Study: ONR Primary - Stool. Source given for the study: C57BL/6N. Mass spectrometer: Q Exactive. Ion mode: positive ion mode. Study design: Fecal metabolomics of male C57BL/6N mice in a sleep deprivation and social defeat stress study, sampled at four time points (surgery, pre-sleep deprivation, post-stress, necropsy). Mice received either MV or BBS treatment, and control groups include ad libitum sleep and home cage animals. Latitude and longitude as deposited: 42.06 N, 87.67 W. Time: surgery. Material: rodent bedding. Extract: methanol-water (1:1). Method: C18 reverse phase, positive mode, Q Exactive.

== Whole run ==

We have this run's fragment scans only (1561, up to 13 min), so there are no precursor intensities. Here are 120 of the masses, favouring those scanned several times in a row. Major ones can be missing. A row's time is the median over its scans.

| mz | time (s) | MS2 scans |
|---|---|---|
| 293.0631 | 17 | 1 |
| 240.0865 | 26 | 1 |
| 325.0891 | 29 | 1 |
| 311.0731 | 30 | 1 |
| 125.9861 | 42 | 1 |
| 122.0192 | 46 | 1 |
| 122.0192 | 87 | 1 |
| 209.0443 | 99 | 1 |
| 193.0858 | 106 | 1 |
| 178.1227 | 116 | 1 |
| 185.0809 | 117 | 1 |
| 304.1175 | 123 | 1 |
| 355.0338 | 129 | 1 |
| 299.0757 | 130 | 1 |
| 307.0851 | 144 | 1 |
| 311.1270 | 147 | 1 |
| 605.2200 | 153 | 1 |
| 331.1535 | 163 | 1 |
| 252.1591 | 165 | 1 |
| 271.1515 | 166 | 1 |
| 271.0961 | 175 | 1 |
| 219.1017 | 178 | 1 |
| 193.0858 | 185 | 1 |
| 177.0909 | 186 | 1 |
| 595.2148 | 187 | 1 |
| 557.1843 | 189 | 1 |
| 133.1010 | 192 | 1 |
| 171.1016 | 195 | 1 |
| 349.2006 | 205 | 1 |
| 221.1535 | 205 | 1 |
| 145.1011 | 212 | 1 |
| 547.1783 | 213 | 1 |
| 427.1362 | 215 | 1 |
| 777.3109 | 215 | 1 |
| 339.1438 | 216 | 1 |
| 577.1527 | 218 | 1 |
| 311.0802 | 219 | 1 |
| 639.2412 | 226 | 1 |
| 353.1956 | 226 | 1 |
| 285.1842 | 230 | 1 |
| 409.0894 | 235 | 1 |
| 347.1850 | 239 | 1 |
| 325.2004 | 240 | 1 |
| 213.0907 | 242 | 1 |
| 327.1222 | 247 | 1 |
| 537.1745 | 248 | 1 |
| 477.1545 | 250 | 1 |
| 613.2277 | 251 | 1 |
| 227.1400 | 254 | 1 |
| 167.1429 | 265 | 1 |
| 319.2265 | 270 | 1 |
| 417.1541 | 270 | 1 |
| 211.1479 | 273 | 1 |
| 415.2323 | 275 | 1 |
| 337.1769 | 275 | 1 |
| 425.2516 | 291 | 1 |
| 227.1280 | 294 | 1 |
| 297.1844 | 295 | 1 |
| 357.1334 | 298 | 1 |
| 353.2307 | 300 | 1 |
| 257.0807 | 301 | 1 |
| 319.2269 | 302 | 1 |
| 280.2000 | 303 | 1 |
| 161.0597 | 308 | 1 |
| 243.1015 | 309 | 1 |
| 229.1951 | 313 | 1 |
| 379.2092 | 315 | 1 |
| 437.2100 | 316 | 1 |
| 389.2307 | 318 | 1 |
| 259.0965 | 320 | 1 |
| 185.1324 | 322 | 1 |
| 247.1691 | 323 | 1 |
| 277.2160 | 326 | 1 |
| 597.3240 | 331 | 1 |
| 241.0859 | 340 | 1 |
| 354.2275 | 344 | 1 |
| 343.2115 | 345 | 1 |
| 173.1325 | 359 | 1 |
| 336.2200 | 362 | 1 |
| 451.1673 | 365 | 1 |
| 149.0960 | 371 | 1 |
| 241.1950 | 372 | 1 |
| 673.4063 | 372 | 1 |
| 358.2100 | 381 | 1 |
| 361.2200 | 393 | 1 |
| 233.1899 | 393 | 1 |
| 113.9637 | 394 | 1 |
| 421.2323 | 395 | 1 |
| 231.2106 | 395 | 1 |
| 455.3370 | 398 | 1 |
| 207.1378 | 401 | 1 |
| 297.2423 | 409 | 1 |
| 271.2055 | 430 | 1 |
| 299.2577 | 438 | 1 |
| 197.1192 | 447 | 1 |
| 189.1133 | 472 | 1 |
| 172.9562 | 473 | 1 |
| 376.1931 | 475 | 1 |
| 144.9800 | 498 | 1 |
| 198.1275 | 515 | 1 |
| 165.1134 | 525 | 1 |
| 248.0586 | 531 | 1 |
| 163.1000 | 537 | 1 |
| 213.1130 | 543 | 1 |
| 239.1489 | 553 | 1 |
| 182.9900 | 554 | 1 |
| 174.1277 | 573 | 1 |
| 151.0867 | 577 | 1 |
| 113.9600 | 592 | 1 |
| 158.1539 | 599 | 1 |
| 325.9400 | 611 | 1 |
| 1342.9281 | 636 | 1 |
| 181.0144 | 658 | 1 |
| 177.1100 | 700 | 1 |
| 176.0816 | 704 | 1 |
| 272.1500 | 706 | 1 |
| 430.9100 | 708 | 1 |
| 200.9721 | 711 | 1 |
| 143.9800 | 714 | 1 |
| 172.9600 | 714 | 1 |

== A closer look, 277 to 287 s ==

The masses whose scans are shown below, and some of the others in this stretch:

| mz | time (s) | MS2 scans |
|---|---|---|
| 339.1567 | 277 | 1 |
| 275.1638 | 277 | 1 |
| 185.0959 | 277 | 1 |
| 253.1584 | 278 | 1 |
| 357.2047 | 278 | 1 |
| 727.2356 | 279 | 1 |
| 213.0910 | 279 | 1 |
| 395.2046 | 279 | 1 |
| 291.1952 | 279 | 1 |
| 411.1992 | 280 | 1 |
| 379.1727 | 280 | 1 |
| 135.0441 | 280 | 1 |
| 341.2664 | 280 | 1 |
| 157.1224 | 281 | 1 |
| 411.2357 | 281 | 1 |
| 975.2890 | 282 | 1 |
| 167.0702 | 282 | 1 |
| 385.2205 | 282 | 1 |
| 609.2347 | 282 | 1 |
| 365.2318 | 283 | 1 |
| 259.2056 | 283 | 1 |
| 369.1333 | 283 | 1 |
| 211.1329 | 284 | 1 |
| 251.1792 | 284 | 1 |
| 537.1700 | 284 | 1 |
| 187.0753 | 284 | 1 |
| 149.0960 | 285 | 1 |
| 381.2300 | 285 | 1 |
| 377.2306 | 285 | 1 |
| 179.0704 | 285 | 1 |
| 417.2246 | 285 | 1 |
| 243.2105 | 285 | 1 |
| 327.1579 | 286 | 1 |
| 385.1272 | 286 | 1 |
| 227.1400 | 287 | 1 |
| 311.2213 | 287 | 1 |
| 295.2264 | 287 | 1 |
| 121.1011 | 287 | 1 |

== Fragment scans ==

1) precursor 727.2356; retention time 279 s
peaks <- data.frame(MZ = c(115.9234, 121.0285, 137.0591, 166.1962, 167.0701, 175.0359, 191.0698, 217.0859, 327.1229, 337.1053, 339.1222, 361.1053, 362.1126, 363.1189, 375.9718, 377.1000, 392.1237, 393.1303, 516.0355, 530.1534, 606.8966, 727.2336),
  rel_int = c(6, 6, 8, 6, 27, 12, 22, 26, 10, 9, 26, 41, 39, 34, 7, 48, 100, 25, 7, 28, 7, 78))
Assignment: Ion C38H40NaO13+, likely [M+Na]+ of C38H40O13; structure open. (p = 0.96).
Annotated peaks:
m/z 121.0285 C7H5O2+
m/z 137.0591 C8H9O2+
m/z 167.0701 C9H11O3+
m/z 175.0359 C8H8NaO3+
m/z 191.0698 C11H11O3+
m/z 217.0859 C13H13O3+
m/z 327.1229 C19H19O5+
m/z 337.1053 C18H18NaO5+
m/z 339.1222 C20H19O5+
m/z 361.1053 C20H18NaO5+
m/z 362.1126 C20H19NaO5+•
m/z 377.1000 C20H18NaO6+
m/z 392.1237 C21H21NaO6+•
m/z 393.1303 C21H22NaO6+
m/z 530.1534 C28H27NaO9+•
m/z 727.2336 precursor

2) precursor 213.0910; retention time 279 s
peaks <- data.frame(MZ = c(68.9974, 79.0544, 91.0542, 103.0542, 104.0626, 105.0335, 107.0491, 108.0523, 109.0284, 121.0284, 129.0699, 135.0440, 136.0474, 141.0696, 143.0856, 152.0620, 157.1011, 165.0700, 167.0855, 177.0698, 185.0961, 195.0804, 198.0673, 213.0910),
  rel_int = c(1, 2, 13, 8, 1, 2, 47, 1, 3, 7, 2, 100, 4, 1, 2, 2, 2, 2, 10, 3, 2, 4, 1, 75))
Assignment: Composition C14H13O2+; not identified further. (p = 1.00).
Annotated peaks:
m/z 91.0542 C7H7+
m/z 103.0542 C8H7+
m/z 107.0491 C7H7O+
m/z 121.0284 C7H5O2+ (C7H8 lost)
m/z 135.0440 C8H7O2+ (C6H6 lost)
m/z 167.0855 C13H11+ (CH2O2 lost)
m/z 195.0804 C14H11O+ (H2O lost)
m/z 213.0910 precursor

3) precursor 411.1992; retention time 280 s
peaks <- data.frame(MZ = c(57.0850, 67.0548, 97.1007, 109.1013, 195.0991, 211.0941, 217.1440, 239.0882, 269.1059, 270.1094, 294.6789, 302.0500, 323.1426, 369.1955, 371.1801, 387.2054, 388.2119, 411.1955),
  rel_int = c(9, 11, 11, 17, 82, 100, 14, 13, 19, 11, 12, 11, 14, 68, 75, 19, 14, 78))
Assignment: Tentative composition C19H32NaO8+. A better scan would help confirm this. (p = 0.65).
Possible structures for C19H32O8 [M+Na]+ (probability):
5a,6a-Epoxy-7E-megastigmene-3a,9e-diol 3-glucoside, CC(O)C=CC12OC1(C)CC(OC1OC(CO)C(O)C(O)C1O)CC2(C)C, p=0.11
other, p=0.89
Annotated peaks:
m/z 67.0548 C5H7+
m/z 97.1007 C7H13+
m/z 109.1013 C8H13+
m/z 195.0991 C9H16NaO3+
m/z 211.0941 C9H16NaO4+
m/z 217.1440 C11H21O4+
m/z 239.0882 C10H16NaO5+
m/z 270.1094 C13H18O6+•
m/z 411.1955 precursor

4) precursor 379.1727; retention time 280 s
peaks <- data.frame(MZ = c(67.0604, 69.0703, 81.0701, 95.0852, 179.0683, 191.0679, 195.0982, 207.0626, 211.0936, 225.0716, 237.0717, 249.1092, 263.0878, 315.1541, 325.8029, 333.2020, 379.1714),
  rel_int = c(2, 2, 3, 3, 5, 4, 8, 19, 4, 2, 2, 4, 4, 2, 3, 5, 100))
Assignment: Tentative composition C18H28NaO7+. (p = 0.74).
Annotated peaks:
m/z 69.0703 C5H9+
m/z 81.0701 C6H9+
m/z 95.0852 C7H11+
m/z 179.0683 C8H12NaO3+
m/z 191.0679 C9H12NaO3+
m/z 195.0982 C9H16NaO3+
m/z 207.0626 C9H12NaO4+
m/z 211.0936 C9H16NaO4+
m/z 249.1092 C12H18NaO4+
m/z 379.1714 precursor

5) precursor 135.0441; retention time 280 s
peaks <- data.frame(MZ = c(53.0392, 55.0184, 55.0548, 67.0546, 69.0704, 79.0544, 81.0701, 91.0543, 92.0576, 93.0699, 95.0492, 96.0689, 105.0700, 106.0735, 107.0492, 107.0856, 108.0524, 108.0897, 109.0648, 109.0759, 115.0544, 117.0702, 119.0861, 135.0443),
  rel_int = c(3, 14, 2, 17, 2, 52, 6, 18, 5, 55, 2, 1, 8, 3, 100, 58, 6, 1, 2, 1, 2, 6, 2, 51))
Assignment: Composition C8H7O2+; not identified further. May be an in-source fragment. (p = 1.00).
Annotated peaks:
m/z 55.0184 C3H3O+ (C5H4O lost)
m/z 79.0544 C6H7+ (C2O2 lost)
m/z 91.0543 C7H7+ (CO2 lost)
m/z 107.0492 C7H7O+ (CO lost)
m/z 135.0443 precursor

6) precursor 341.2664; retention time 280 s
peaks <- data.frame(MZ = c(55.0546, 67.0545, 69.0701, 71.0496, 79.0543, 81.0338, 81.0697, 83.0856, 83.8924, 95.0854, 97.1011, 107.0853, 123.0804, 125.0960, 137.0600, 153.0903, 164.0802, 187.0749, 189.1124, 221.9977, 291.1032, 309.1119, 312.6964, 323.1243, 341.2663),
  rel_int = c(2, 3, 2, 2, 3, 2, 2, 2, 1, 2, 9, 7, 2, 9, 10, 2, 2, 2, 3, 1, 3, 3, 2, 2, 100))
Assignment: Fragments with one fitting formula: 137.0600 C8H9O2+, 125.0960 C8H13O+, 123.0804 C8H11O+, 107.0853 C8H11+, 97.1011 C7H13+, 95.0854 C7H11+, 83.0856 C6H11+, 81.0697 C6H9+, 81.0338 C5H5O+, 79.0543 C6H7+, 71.0496 C4H7O+, 69.0701 C5H9+, 67.0545 C5H7+, 55.0546 C4H7+.

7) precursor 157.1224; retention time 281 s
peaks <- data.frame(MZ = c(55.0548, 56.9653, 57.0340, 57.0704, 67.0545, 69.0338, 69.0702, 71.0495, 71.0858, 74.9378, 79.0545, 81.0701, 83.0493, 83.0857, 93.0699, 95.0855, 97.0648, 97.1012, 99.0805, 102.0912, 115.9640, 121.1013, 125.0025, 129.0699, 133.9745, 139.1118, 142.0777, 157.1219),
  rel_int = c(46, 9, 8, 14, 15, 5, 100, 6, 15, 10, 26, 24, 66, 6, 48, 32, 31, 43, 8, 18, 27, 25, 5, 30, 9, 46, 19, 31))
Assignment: Ion C9H17O2+, likely [M+H]+ of C9H16O2; structure open. (p = 0.90).
Possible structures for C9H16O2 [M+H]+ (probability):
Delta-nonalactone, CCCCC1CCCC(=O)O1, p=0.23
-Nonanolactone, CCCCCC1CCC(=O)O1, p=0.14
3-Methyl-4-octanolide, CCCCC1OC(=O)CC1C, p=0.05
4-Hydroxynonenal, CCCCCC(O)C=CC=O, p=0.03
other, p=0.55
Annotated peaks:
m/z 55.0548 C4H7+
m/z 57.0340 C3H5O+
m/z 57.0704 C4H9+
m/z 67.0545 C5H7+ (C4H10O2 lost)
m/z 69.0338 C4H5O+ (C5H12O lost)
m/z 69.0702 C5H9+ (C4H8O2 lost)
m/z 71.0495 C4H7O+ (C5H10O lost)
m/z 71.0858 C5H11+ (C4H6O2 lost)
m/z 79.0545 C6H7+
m/z 81.0701 C6H9+ (C3H8O2 lost)
m/z 83.0493 C5H7O+ (C4H10O lost)
m/z 83.0857 C6H11+ (C3H6O2 lost)
m/z 93.0699 C7H9+
m/z 95.0855 C7H11+ (C2H6O2 lost)
m/z 97.0648 C6H9O+ (C3H8O lost)
m/z 97.1012 C7H13+ (C2H4O2 lost)
m/z 99.0805 C6H11O+ (C3H6O lost)
m/z 121.1013 C9H13+ (2 H2O lost)
m/z 139.1118 C9H15O+ (H2O lost)
m/z 157.1219 precursor

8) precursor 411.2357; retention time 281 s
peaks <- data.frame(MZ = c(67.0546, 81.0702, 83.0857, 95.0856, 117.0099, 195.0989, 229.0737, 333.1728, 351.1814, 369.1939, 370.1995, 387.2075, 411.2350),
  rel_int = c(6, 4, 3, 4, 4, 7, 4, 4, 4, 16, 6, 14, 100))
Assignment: Fragments with one fitting formula: 95.0856 C7H11+, 83.0857 C6H11+, 81.0702 C6H9+, 67.0546 C5H7+.

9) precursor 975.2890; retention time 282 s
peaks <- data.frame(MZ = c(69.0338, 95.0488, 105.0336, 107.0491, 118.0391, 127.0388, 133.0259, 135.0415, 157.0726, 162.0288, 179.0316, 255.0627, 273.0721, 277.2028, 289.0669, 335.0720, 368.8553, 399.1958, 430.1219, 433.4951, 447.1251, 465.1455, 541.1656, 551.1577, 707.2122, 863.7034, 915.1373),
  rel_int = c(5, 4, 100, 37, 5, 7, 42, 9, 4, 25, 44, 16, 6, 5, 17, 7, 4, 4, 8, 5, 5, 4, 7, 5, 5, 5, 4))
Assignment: Tentative composition C47H52NaO21+. (p = 0.56).
Annotated peaks:
m/z 69.0338 C4H5O+
m/z 105.0336 C7H5O+
m/z 107.0491 C7H7O+
m/z 127.0388 C6H7O3+
m/z 133.0259 C6H6NaO2+
m/z 135.0415 C6H8NaO2+
m/z 162.0288 C7H7NaO3+•
m/z 179.0316 C7H8NaO4+
m/z 255.0627 C13H12NaO4+
m/z 399.1958 C27H27O3+
m/z 447.1251 C20H24NaO10+
m/z 541.1656 C35H25O6+
m/z 551.1577 C20H32NaO16+

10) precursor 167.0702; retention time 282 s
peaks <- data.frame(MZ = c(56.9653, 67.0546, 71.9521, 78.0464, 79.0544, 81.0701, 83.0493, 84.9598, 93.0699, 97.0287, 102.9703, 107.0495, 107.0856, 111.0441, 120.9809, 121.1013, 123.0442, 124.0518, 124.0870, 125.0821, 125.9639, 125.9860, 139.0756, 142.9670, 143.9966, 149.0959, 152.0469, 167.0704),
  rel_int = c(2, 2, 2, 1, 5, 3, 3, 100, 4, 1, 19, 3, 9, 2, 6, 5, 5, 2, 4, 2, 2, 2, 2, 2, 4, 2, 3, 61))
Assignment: Ion C9H11O3+, likely [M+H]+ of C9H10O3; structure open. Much of the strong signal is not assigned to this ion.

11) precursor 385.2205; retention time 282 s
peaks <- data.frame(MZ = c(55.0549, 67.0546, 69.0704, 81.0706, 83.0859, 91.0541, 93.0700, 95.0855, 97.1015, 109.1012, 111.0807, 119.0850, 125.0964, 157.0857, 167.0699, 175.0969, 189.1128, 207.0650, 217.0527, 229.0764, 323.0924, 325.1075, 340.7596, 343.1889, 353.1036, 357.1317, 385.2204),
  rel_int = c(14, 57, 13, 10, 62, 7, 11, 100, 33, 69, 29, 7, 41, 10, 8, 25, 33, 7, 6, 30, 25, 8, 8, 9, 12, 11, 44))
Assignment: Fragments with one fitting formula: 157.0857 C8H13O3+, 125.0964 C8H13O+, 119.0850 C9H11+, 111.0807 C7H11O+, 109.1012 C8H13+, 97.1015 C7H13+, 95.0855 C7H11+, 93.0700 C7H9+, 91.0541 C7H7+, 83.0859 C6H11+, 69.0704 C5H9+, 67.0546 C5H7+.

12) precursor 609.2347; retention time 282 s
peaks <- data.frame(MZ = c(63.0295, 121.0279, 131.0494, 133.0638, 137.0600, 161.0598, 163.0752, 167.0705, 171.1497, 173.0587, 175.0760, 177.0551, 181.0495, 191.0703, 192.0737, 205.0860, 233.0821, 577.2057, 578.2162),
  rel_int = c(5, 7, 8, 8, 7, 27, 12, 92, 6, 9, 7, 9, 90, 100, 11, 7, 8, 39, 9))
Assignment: Tentative composition C33H37O11+. (p = 0.51).
Annotated peaks:
m/z 121.0279 C7H5O2+
m/z 131.0494 C9H7O+
m/z 137.0600 C8H9O2+
m/z 161.0598 C10H9O2+
m/z 163.0752 C10H11O2+
m/z 167.0705 C9H11O3+
m/z 175.0760 C11H11O2+
m/z 177.0551 C10H9O3+
m/z 181.0495 C9H9O4+
m/z 191.0703 C11H11O3+
m/z 205.0860 C12H13O3+
m/z 577.2057 C32H33O10+ (CH4O lost)

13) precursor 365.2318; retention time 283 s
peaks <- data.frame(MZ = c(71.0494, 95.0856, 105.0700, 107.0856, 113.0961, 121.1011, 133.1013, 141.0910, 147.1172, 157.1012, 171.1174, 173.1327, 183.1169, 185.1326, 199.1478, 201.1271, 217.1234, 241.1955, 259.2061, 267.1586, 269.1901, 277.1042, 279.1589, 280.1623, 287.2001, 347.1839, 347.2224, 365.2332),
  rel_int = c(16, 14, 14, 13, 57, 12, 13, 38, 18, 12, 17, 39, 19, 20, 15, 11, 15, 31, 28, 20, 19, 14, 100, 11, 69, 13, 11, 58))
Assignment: Ion C21H33O5+, likely [M+H]+ of C21H32O5; structure open. (p = 0.81).
Annotated peaks:
m/z 71.0494 C4H7O+
m/z 95.0856 C7H11+
m/z 105.0700 C8H9+
m/z 107.0856 C8H11+
m/z 113.0961 C7H13O+
m/z 121.1011 C9H13+
m/z 133.1013 C10H13+
m/z 141.0910 C8H13O2+
m/z 147.1172 C11H15+
m/z 157.1012 C12H13+
m/z 171.1174 C13H15+
m/z 173.1327 C13H17+
m/z 183.1169 C14H15+
m/z 185.1326 C14H17+
m/z 199.1478 C15H19+
m/z 201.1271 C14H17O+
m/z 241.1955 C18H25+
m/z 259.2061 C18H27O+
m/z 267.1586 C15H23O4+ (C6H10O lost)
m/z 269.1901 C19H25O+
m/z 279.1589 C16H23O4+ (C5H10O lost)
m/z 287.2001 C19H27O2+ (C2H6O3 lost)
m/z 347.2224 C21H31O4+ (H2O lost)
m/z 365.2332 precursor

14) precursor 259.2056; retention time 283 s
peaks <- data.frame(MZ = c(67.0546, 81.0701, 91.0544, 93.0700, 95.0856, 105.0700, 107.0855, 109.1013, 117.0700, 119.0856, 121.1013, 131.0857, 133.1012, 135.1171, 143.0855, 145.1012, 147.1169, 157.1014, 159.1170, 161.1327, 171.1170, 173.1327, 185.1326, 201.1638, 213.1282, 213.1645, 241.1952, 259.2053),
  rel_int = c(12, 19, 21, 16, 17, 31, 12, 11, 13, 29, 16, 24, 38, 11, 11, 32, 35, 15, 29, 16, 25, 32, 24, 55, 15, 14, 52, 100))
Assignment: Composition C18H27O+; not identified further. (p = 1.00).
Annotated peaks:
m/z 67.0546 C5H7+
m/z 81.0701 C6H9+
m/z 91.0544 C7H7+
m/z 93.0700 C7H9+
m/z 95.0856 C7H11+
m/z 105.0700 C8H9+
m/z 107.0855 C8H11+
m/z 109.1013 C8H13+
m/z 117.0700 C9H9+
m/z 119.0856 C9H11+
m/z 121.1013 C9H13+
m/z 131.0857 C10H11+
m/z 133.1012 C10H13+
m/z 135.1171 C10H15+
m/z 143.0855 C11H11+
m/z 145.1012 C11H13+
m/z 147.1169 C11H15+
m/z 157.1014 C12H13+
m/z 159.1170 C12H15+
m/z 161.1327 C12H17+ (C6H10O lost)
m/z 171.1170 C13H15+ (C5H12O lost)
m/z 173.1327 C13H17+ (C5H10O lost)
m/z 185.1326 C14H17+ (C4H10O lost)
m/z 201.1638 C15H21+ (C3H6O lost)
m/z 213.1645 C16H21+ (C2H6O lost)
m/z 241.1952 C18H25+ (H2O lost)
m/z 259.2053 precursor

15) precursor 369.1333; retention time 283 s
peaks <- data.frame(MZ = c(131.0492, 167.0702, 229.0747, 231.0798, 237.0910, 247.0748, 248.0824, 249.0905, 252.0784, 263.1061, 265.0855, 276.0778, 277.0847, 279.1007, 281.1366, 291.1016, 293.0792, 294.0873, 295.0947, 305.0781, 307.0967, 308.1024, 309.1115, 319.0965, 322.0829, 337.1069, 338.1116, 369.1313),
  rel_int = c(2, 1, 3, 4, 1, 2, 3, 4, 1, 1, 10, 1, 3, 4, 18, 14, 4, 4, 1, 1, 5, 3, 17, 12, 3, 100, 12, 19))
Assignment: Composition C21H21O6+; not identified further. (p = 1.00).
Annotated peaks:
m/z 265.0855 C17H13O3+
m/z 291.1016 C19H15O3+ (C2H6O3 lost)
m/z 307.0967 C19H15O4+ (C2H6O2 lost)
m/z 309.1115 C19H17O4+ (C2H4O2 lost)
m/z 319.0965 C20H15O4+
m/z 337.1069 C20H17O5+ (CH4O lost)
m/z 369.1313 precursor

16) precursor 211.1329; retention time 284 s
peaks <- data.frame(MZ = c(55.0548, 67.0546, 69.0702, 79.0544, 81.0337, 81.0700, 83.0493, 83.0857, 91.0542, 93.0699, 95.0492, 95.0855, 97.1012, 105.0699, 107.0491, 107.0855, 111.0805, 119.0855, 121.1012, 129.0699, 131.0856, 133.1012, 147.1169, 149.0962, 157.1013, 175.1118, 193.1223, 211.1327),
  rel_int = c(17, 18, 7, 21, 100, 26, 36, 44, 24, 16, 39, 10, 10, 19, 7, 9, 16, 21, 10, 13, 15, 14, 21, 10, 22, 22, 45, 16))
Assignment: Composition C12H19O3+; not identified further. (p = 1.00).
Annotated peaks:
m/z 55.0548 C4H7+
m/z 67.0546 C5H7+
m/z 69.0702 C5H9+
m/z 79.0544 C6H7+
m/z 81.0337 C5H5O+
m/z 81.0700 C6H9+
m/z 83.0493 C5H7O+
m/z 83.0857 C6H11+
m/z 91.0542 C7H7+
m/z 93.0699 C7H9+
m/z 95.0492 C6H7O+
m/z 95.0855 C7H11+
m/z 97.1012 C7H13+
m/z 105.0699 C8H9+
m/z 107.0491 C7H7O+
m/z 107.0855 C8H11+
m/z 111.0805 C7H11O+
m/z 119.0855 C9H11+ (C3H8O3 lost)
m/z 121.1012 C9H13+ (C3H6O3 lost)
m/z 129.0699 C10H9+
m/z 131.0856 C10H11+
m/z 133.1012 C10H13+ (C2H6O3 lost)
m/z 147.1169 C11H15+ (CH2O2 + H2O lost)
m/z 149.0962 C10H13O+ (C2H6O2 lost)
m/z 157.1013 C12H13+ (3 H2O lost)
m/z 175.1118 C12H15O+ (2 H2O lost)
m/z 193.1223 C12H17O2+ (H2O lost)
m/z 211.1327 precursor

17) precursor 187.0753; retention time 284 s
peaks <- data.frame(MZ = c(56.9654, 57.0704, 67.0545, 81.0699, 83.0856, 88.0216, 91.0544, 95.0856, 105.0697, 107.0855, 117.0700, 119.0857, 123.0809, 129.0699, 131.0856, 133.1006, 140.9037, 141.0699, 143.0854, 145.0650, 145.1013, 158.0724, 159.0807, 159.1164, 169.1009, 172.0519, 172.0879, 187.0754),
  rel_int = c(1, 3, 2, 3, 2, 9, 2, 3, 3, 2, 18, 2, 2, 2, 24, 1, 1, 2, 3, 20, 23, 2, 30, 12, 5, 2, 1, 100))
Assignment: Composition C12H11O2+; not identified further. (p = 1.00).
Annotated peaks:
m/z 67.0545 C5H7+
m/z 91.0544 C7H7+ (C5H4O2 lost)
m/z 105.0697 C8H9+ (C4H2O2 lost)
m/z 117.0700 C9H9+ (C3H2O2 lost)
m/z 129.0699 C10H9+ (C2H2O2 lost)
m/z 131.0856 C10H11+ (C2O2 lost)
m/z 141.0699 C11H9+ (CH2O2 lost)
m/z 143.0854 C11H11+ (CO2 lost)
m/z 145.0650 C10H9O+ (C2H2O lost)
m/z 159.0807 C11H11O+ (CO lost)
m/z 187.0754 precursor

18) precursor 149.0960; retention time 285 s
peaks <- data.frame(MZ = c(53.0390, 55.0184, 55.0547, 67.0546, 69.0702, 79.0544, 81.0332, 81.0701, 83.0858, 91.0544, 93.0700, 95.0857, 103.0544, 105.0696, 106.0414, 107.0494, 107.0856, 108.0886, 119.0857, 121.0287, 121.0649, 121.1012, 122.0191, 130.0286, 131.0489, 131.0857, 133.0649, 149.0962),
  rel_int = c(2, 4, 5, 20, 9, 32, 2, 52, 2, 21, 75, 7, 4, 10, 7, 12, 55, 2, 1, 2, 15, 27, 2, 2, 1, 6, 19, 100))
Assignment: Composition C10H13O+; not identified further. (p = 1.00).
Annotated peaks:
m/z 55.0184 C3H3O+ (C7H10 lost)
m/z 55.0547 C4H7+ (C6H6O lost)
m/z 67.0546 C5H7+ (C5H6O lost)
m/z 69.0702 C5H9+ (C5H4O lost)
m/z 79.0544 C6H7+ (C4H6O lost)
m/z 81.0701 C6H9+ (C4H4O lost)
m/z 91.0544 C7H7+ (C3H6O lost)
m/z 93.0700 C7H9+ (C3H4O lost)
m/z 95.0857 C7H11+ (C3H2O lost)
m/z 103.0544 C8H7+ (C2H6O lost)
m/z 105.0696 C8H9+ (C2H4O lost)
m/z 107.0494 C7H7O+ (C3H6 lost)
m/z 107.0856 C8H11+ (C2H2O lost)
m/z 121.0649 C8H9O+ (C2H4 lost)
m/z 121.1012 C9H13+ (CO lost)
m/z 131.0857 C10H11+ (H2O lost)
m/z 133.0649 C9H9O+ (CH4 lost)
m/z 149.0962 precursor

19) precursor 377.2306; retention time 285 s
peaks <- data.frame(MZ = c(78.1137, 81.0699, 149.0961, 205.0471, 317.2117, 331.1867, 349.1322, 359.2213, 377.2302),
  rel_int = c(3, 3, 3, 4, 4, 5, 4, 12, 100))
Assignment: Tentative composition C20H34NaO5+. A better scan would help confirm this.

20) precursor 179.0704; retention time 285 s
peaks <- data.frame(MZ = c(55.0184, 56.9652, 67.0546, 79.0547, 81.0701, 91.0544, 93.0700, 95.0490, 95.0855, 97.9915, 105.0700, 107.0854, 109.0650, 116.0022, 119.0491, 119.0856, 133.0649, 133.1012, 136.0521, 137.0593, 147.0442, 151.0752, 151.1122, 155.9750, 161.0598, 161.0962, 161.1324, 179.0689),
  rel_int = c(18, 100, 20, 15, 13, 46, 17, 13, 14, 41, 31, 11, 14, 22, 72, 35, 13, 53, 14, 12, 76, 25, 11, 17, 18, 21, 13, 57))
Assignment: Ion C10H11O3+, likely [M+H]+ of C10H10O3; structure open. (p = 0.93).
Possible structures for C10H10O3 [M+H]+ (probability):
Coniferyl aldehyde, COc1cc(C=CC=O)ccc1O, p=0.18
3-(3-hydroxy-4-methoxyphenyl)prop-2-enal, COc1ccc(C=CC=O)cc1O, p=0.05
Methyl 4-hydroxycinnamate, COC(=O)C=Cc1ccc(O)cc1, p=0.05
other, p=0.72
Annotated peaks:
m/z 55.0184 C3H3O+
m/z 67.0546 C5H7+
m/z 79.0547 C6H7+
m/z 81.0701 C6H9+ (C4H2O3 lost)
m/z 91.0544 C7H7+ (C3H4O3 lost)
m/z 93.0700 C7H9+ (C3H2O3 lost)
m/z 95.0490 C6H7O+ (C4H4O2 lost)
m/z 95.0855 C7H11+ (C3O3 lost)
m/z 105.0700 C8H9+ (C2H2O3 lost)
m/z 107.0854 C8H11+ (C2O3 lost)
m/z 109.0650 C7H9O+ (C3H2O2 lost)
m/z 119.0491 C8H7O+ (C2H4O2 lost)
m/z 133.0649 C9H9O+ (CH2O2 lost)
m/z 136.0521 C8H8O2+•
m/z 137.0593 C8H9O2+ (C2H2O lost)
m/z 147.0442 C9H7O2+ (CH4O lost)
m/z 151.0752 C9H11O2+ (CO lost)
m/z 161.0598 C10H9O2+ (H2O lost)
m/z 179.0689 precursor

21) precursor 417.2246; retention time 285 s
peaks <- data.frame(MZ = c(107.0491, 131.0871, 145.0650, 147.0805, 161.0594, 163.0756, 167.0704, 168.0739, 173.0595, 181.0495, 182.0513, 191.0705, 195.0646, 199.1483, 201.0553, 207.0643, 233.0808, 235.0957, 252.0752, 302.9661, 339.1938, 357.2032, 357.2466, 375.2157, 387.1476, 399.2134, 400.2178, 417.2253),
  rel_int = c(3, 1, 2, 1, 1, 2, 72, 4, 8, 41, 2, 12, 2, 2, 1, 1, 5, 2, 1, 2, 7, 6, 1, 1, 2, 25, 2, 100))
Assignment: Tentative composition C22H34NaO6+. This ion alone may not settle the call. (p = 0.71).
Annotated peaks:
m/z 167.0704 C9H11O3+
m/z 173.0595 C11H9O2+
m/z 181.0495 C9H9O4+
m/z 191.0705 C11H11O3+
m/z 233.0808 C13H13O4+
m/z 339.1938 C20H28NaO3+ (C2H6O3 lost)
m/z 357.2032 C20H30NaO4+ (C2H4O2 lost)
m/z 399.2134 C22H32NaO5+ (H2O lost)
m/z 417.2253 precursor

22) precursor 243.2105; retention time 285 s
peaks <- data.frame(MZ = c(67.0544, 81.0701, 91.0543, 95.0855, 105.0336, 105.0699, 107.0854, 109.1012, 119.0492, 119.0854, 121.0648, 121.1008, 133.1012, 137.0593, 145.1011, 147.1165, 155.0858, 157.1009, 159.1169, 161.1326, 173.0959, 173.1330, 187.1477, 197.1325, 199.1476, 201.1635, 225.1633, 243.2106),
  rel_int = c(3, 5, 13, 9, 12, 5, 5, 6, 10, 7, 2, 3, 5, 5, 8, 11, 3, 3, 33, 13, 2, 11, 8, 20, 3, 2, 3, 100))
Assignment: Composition C18H27+; not identified further. (p = 0.98).
Annotated peaks:
m/z 67.0544 C5H7+
m/z 81.0701 C6H9+
m/z 91.0543 C7H7+
m/z 95.0855 C7H11+
m/z 105.0699 C8H9+
m/z 107.0854 C8H11+
m/z 109.1012 C8H13+
m/z 119.0854 C9H11+
m/z 121.1008 C9H13+
m/z 133.1012 C10H13+
m/z 145.1011 C11H13+ (C7H14 lost)
m/z 147.1165 C11H15+ (C7H12 lost)
m/z 157.1009 C12H13+ (C6H14 lost)
m/z 159.1169 C12H15+ (C6H12 lost)
m/z 161.1326 C12H17+ (C6H10 lost)
m/z 173.1330 C13H17+ (C5H10 lost)
m/z 187.1477 C14H19+ (C4H8 lost)
m/z 199.1476 C15H19+ (C3H8 lost)
m/z 201.1635 C15H21+ (C3H6 lost)
m/z 243.2106 precursor

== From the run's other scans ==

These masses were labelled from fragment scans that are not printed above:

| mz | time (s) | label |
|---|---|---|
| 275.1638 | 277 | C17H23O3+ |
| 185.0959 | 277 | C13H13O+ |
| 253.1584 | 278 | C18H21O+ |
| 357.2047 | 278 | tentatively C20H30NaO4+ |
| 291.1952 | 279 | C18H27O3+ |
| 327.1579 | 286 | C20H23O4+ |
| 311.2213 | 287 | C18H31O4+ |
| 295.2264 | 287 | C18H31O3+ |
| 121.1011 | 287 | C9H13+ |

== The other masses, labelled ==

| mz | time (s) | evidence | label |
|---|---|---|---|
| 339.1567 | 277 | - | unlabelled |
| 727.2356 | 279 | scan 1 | probably C38H40O13 [M+Na]+ |
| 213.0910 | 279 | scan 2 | C14H13O2+ |
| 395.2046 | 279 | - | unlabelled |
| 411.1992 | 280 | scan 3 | tentatively C19H32NaO8+ |
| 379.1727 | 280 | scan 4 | tentatively C18H28NaO7+ |
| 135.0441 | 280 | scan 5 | C8H7O2+ |
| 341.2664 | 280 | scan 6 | unlabelled |
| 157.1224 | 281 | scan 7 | probably C9H16O2 [M+H]+ |
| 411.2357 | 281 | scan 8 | unlabelled |
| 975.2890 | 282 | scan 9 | tentatively C47H52NaO21+ |
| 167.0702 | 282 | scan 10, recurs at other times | probably C9H10O3 [M+H]+ (the spectrum may be mixed) (perhaps background, or a peak's tail) |
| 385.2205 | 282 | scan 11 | unlabelled |
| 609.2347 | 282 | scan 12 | tentatively C33H37O11+ |
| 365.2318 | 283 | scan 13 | probably C21H32O5 [M+H]+ |
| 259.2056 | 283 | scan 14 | C18H27O+ |
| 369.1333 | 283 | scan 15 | C21H21O6+ |
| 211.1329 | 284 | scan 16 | C12H19O3+ |
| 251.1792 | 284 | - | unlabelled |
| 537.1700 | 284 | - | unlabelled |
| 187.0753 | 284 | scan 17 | C12H11O2+ |
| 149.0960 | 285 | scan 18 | C10H13O+ |
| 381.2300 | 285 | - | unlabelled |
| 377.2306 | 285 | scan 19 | tentatively C20H34NaO5+ |
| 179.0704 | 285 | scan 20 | probably C10H10O3 [M+H]+ |
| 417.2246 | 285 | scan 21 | tentatively C22H34NaO6+ |
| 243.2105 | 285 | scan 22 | C18H27+ |
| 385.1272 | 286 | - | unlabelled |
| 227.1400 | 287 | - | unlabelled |